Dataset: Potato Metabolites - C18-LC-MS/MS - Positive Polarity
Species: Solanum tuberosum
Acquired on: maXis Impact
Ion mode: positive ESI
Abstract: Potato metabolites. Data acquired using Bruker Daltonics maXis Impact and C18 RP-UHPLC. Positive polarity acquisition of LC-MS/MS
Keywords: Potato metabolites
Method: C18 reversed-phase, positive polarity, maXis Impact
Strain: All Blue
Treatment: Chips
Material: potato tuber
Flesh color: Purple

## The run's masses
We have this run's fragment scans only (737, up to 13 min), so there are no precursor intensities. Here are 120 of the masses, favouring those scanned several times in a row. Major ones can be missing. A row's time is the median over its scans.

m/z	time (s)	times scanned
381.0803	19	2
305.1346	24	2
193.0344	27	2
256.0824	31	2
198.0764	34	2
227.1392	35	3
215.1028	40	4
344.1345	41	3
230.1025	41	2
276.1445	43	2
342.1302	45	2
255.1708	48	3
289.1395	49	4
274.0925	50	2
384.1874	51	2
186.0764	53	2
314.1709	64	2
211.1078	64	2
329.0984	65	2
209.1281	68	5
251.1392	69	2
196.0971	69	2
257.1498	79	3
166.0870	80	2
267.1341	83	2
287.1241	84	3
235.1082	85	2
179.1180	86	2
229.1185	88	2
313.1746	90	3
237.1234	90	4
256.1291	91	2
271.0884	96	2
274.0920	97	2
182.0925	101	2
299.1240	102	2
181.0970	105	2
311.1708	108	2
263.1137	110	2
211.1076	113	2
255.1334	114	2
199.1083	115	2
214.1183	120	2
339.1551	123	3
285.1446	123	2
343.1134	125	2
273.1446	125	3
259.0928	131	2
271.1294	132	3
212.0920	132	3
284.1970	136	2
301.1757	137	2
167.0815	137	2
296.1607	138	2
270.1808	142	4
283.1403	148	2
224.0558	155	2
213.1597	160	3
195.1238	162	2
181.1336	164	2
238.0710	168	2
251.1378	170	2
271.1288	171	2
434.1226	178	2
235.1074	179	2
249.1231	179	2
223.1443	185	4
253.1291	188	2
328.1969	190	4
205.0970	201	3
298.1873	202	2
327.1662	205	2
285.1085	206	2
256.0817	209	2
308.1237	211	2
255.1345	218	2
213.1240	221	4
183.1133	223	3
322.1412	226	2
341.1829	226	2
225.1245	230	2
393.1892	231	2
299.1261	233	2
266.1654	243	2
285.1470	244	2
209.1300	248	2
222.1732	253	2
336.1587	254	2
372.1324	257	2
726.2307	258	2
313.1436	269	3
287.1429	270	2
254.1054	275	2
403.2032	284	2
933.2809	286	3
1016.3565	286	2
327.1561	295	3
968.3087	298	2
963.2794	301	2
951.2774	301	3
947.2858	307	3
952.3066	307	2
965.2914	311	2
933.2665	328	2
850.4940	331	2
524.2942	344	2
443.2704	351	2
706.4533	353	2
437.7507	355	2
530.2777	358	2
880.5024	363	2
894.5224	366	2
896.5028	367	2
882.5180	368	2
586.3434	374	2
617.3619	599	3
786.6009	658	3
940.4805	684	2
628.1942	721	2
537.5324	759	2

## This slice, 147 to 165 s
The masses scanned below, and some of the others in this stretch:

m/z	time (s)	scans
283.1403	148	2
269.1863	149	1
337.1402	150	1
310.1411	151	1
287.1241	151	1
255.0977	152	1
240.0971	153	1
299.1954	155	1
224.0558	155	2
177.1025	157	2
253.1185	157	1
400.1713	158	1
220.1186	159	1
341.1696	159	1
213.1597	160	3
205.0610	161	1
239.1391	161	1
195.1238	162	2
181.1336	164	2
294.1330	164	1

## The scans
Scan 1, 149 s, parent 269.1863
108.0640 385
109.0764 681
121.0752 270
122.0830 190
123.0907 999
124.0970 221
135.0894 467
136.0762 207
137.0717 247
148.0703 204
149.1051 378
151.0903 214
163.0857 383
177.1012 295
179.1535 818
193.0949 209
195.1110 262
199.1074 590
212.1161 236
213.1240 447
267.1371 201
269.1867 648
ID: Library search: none. Candidate ion formulas, none certain: C14H25N2O3+, score 0.43. Mass differences fit C4H8 to 213.1240. Small ions: 136.0762 C8H10NO+, 109.0764 C6H9N2+. Commonly read as 136.0762 (tyrosine immonium), though other structures fit.

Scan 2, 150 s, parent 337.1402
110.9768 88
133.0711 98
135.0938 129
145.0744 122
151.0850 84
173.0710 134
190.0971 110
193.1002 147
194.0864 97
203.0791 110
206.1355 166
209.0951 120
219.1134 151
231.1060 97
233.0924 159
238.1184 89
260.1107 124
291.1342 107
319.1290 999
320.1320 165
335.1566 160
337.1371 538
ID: Tentative composition C16H21N2O6+. The call may need more than this one scan.
Peak formulas, by exact mass:
  173.0710: C10H9N2O+
  193.1002: C15H13+
  209.0951: C15H13O+
  219.1134: C12H15N2O2+
  233.0924: C12H13N2O3+
  260.1107: C11H18NO6+ loss of C5H3N
  291.1342: C15H19N2O4+ loss of CH2O2
  319.1290: C16H19N2O5+ loss of H2O
  337.1371: C16H21N2O6+ precursor

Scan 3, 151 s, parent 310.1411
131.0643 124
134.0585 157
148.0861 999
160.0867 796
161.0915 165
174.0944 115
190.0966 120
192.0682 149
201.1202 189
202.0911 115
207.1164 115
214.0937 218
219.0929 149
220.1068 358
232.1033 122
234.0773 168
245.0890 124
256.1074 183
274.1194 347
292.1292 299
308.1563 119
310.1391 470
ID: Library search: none. Candidate ion formulas, none certain: C14H20N3O5+, score 0.10. Mass differences fit H2O to 292.1292, 2 H2O to 274.1194.

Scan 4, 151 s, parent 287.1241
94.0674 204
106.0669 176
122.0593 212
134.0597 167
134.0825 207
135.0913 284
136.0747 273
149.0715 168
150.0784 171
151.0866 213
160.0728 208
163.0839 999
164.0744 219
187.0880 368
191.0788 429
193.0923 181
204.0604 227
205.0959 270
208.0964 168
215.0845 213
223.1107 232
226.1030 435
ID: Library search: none. No formula scored well. Small ions: 135.0913 C8H11N2+.

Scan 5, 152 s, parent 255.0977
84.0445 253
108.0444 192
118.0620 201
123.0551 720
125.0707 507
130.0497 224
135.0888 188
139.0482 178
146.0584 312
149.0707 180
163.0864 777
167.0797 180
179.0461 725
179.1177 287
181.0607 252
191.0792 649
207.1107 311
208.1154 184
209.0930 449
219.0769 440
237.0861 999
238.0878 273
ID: Tentative composition C11H15N2O5+.
Peak formulas, by exact mass:
  84.0445: C4H6NO+
  108.0444: C6H6NO+
  123.0551: C6H7N2O+
  125.0707: C6H9N2O+
  130.0497: C5H8NO3+
  149.0707: C8H9N2O+
  163.0864: C9H11N2O+ loss of C2H4O4
  179.0461: C8H7N2O3+ loss of C3H8O2
  181.0607: C8H9N2O3+ loss of C3H6O2
  209.0930: C10H13N2O3+ loss of CH2O2
  219.0769: C11H11N2O3+ loss of 2 H2O
  237.0861: C11H13N2O4+ loss of H2O

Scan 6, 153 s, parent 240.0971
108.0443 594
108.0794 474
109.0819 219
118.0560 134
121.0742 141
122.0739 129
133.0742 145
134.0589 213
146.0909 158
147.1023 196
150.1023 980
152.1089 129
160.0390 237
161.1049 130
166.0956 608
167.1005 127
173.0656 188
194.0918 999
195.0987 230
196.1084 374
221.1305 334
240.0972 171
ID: Tentative composition C10H14N3O4+.
Peak formulas, by exact mass:
  108.0443: C6H6NO+
  134.0589: C8H8NO+
  150.1023: C8H12N3+ loss of C2H2O4
  160.0390: C9H6NO2+
  194.0918: C9H12N3O2+ loss of CH2O2
  195.0987: C9H13N3O2+•
  196.1084: C9H14N3O2+ loss of CO2
  240.0972: C10H14N3O4+ precursor

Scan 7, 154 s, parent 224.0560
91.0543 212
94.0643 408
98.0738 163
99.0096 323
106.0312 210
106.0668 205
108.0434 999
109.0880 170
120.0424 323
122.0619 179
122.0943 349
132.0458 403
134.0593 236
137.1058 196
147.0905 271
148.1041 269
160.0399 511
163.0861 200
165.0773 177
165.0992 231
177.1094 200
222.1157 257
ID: Tentative composition C10H10NO5+. Much of the strong signal is not assigned to this ion.

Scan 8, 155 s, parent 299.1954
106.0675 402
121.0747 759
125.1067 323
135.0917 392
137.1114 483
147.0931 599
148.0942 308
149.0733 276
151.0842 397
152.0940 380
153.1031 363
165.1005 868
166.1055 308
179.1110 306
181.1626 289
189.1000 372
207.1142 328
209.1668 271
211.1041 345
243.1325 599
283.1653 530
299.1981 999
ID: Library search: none. No formula scored well. Mass differences fit C4H8 to 243.1325. Small ions: 153.1031 C8H13N2O+.

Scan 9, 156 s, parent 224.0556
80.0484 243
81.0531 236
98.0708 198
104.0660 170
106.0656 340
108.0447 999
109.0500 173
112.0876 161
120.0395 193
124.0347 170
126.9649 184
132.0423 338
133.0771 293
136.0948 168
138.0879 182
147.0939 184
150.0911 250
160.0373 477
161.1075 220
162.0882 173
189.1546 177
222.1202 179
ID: Likely formula C10H9NO5 ([M+H]+, ion C10H10NO5+). Much of the strong signal is not assigned to this ion.

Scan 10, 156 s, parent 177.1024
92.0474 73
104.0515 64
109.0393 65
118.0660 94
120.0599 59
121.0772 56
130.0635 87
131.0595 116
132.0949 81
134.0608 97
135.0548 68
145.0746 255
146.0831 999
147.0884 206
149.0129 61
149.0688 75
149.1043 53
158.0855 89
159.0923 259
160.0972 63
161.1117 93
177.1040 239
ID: Likely formula C10H12N2O ([M+H]+, ion C10H13N2O+).
Peak formulas, by exact mass:
  109.0393: C5H5N2O+ loss of C5H8
  118.0660: C8H8N+ loss of C2H5NO
  131.0595: C8H7N2+ loss of C2H6O
  134.0608: C8H8NO+ loss of C2H5N
  135.0548: C7H7N2O+ loss of C3H6
  146.0831: C9H10N2+•
  159.0923: C10H11N2+ loss of H2O
  177.1040: C10H13N2O+ precursor

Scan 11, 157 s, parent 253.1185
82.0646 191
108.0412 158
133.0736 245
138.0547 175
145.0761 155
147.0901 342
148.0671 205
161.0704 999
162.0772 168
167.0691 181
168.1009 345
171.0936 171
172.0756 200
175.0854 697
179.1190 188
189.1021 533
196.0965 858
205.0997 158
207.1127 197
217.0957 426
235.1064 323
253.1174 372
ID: Composition C12H17N2O4+; not identified further.
Peak formulas, by exact mass:
  82.0646: C5H8N+
  138.0547: C7H8NO2+
  145.0761: C9H9N2+
  161.0704: C9H9N2O+ loss of C3H8O3
  162.0772: C6H12NO4+ loss of C6H5N
  167.0691: C9H11O3+ loss of C3H6N2O
  168.1009: C9H14NO2+ loss of C3H3NO2
  172.0756: C11H10NO+
  175.0854: C10H11N2O+ loss of C2H6O3
  179.1190: C10H15N2O+ loss of C2H2O3
  189.1021: C11H13N2O+ loss of CH2O2 + H2O
  196.0965: C10H14NO3+ loss of C2H3NO
  207.1127: C11H15N2O2+ loss of CH2O2
  217.0957: C12H13N2O2+ loss of 2 H2O
  235.1064: C12H15N2O3+ loss of H2O
  253.1174: C12H17N2O4+ precursor

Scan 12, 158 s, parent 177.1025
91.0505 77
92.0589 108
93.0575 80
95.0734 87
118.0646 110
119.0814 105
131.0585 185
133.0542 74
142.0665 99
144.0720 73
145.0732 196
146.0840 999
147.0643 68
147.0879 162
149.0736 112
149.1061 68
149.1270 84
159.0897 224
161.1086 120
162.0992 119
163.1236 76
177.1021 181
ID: Likely formula C10H12N2O ([M+H]+, ion C10H13N2O+).

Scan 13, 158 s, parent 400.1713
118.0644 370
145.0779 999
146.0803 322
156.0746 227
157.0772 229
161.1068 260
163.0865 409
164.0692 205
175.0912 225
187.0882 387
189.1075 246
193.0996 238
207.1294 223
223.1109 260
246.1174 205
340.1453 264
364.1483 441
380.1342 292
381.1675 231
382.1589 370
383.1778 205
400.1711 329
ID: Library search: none. No formula scored well. Mass differences fit H2O to 382.1589, 2 H2O to 364.1483. Small ions: 161.1068 C10H13N2+.

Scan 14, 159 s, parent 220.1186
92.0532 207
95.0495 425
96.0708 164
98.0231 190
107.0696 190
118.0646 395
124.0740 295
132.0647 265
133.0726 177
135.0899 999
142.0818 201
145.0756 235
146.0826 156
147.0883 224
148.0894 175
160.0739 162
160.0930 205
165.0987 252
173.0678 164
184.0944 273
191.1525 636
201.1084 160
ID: Tentative composition C9H18NO5+.

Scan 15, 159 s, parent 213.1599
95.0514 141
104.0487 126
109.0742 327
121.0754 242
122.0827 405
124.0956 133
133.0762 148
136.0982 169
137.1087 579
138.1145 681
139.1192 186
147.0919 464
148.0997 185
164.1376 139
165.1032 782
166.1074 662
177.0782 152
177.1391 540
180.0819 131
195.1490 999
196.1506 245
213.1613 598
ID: Likely formula C11H20N2O2 ([M+H]+, ion C11H21N2O2+).

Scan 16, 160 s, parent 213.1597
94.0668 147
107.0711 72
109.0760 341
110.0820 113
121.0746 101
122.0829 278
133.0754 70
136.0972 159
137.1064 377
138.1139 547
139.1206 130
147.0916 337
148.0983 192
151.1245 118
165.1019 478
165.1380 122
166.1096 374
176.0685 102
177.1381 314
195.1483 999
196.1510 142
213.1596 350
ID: Composition C11H21N2O2+; not identified further.
Peak formulas, by exact mass:
  109.0760: C6H9N2+
  122.0829: C7H10N2+•
  133.0754: C8H9N2+
  137.1064: C8H13N2+ loss of C3H8O2
  147.0916: C9H11N2+
  148.0983: C9H12N2+•
  165.1019: C9H13N2O+
  165.1380: C10H17N2+ loss of CH4O2
  166.1096: C9H14N2O+•
  177.1381: C11H17N2+ loss of 2 H2O
  195.1483: C11H19N2O+ loss of H2O
  213.1596: C11H21N2O2+ precursor

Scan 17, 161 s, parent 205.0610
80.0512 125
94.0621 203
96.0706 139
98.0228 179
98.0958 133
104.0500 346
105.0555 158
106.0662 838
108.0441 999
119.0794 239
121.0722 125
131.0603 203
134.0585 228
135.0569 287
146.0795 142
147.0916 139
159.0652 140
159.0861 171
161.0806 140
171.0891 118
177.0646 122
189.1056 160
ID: Tentative composition C10H9N2O3+.

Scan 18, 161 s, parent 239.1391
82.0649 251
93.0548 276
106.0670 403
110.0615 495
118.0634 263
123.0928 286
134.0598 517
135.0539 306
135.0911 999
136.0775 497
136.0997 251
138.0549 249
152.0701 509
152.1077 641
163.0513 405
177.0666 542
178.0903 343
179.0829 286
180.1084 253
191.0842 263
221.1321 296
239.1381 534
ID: Tentative composition C12H19N2O3+.

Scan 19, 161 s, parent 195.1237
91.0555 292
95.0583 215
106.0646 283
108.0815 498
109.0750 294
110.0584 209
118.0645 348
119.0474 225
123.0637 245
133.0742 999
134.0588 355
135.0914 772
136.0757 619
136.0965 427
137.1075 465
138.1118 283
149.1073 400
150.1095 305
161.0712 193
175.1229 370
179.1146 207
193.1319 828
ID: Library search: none. No formula scored well. Small ions: 137.1075 C8H13N2+, 135.0914 C8H11N2+, 108.0815 C7H10N+, 106.0646 C7H8N+.

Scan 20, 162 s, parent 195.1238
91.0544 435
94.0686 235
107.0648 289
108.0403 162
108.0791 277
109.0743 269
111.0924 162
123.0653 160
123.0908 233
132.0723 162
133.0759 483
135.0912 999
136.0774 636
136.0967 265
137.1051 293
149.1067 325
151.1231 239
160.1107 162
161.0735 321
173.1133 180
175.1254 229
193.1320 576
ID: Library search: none. No formula scored well. Small ions: 151.1231 C9H15N2+, 149.1067 C9H13N2+, 135.0912 C8H11N2+, 133.0759 C8H9N2+, 111.0924 C6H11N2+.

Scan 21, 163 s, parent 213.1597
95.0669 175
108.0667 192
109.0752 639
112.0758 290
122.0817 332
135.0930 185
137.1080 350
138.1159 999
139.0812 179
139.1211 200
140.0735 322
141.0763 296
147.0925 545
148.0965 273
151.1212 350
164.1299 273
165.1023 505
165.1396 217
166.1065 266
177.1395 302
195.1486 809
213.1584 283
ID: Likely formula C11H20N2O2 ([M+H]+, ion C11H21N2O2+).
Peak formulas, by exact mass:
  109.0752: C6H9N2+
  112.0758: C6H10NO+
  137.1080: C8H13N2+ loss of C3H8O2
  147.0925: C9H11N2+
  164.1299: C10H16N2+•
  165.1023: C9H13N2O+
  165.1396: C10H17N2+ loss of CH4O2
  177.1395: C11H17N2+ loss of 2 H2O
  195.1486: C11H19N2O+ loss of H2O
  213.1584: C11H21N2O2+ precursor

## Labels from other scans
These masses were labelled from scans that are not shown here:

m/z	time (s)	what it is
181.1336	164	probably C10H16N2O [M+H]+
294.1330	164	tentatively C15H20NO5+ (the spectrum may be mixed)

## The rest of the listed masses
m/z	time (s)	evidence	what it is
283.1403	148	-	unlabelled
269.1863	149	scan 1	unlabelled
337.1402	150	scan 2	tentatively C16H21N2O6+
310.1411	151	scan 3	unlabelled
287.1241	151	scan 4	unlabelled
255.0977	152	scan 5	tentatively C11H15N2O5+
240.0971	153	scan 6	tentatively C10H14N3O4+
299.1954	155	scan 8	unlabelled
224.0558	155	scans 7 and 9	probably C10H9NO5 [M+H]+ (the spectrum may be mixed)
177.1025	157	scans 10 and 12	probably C10H12N2O [M+H]+
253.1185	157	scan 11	C12H17N2O4+
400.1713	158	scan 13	unlabelled
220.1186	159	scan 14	tentatively C9H18NO5+
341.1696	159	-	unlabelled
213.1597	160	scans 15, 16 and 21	probably C11H20N2O2 [M+H]+
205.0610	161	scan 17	tentatively C10H9N2O3+
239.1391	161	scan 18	tentatively C12H19N2O3+
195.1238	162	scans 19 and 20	unlabelled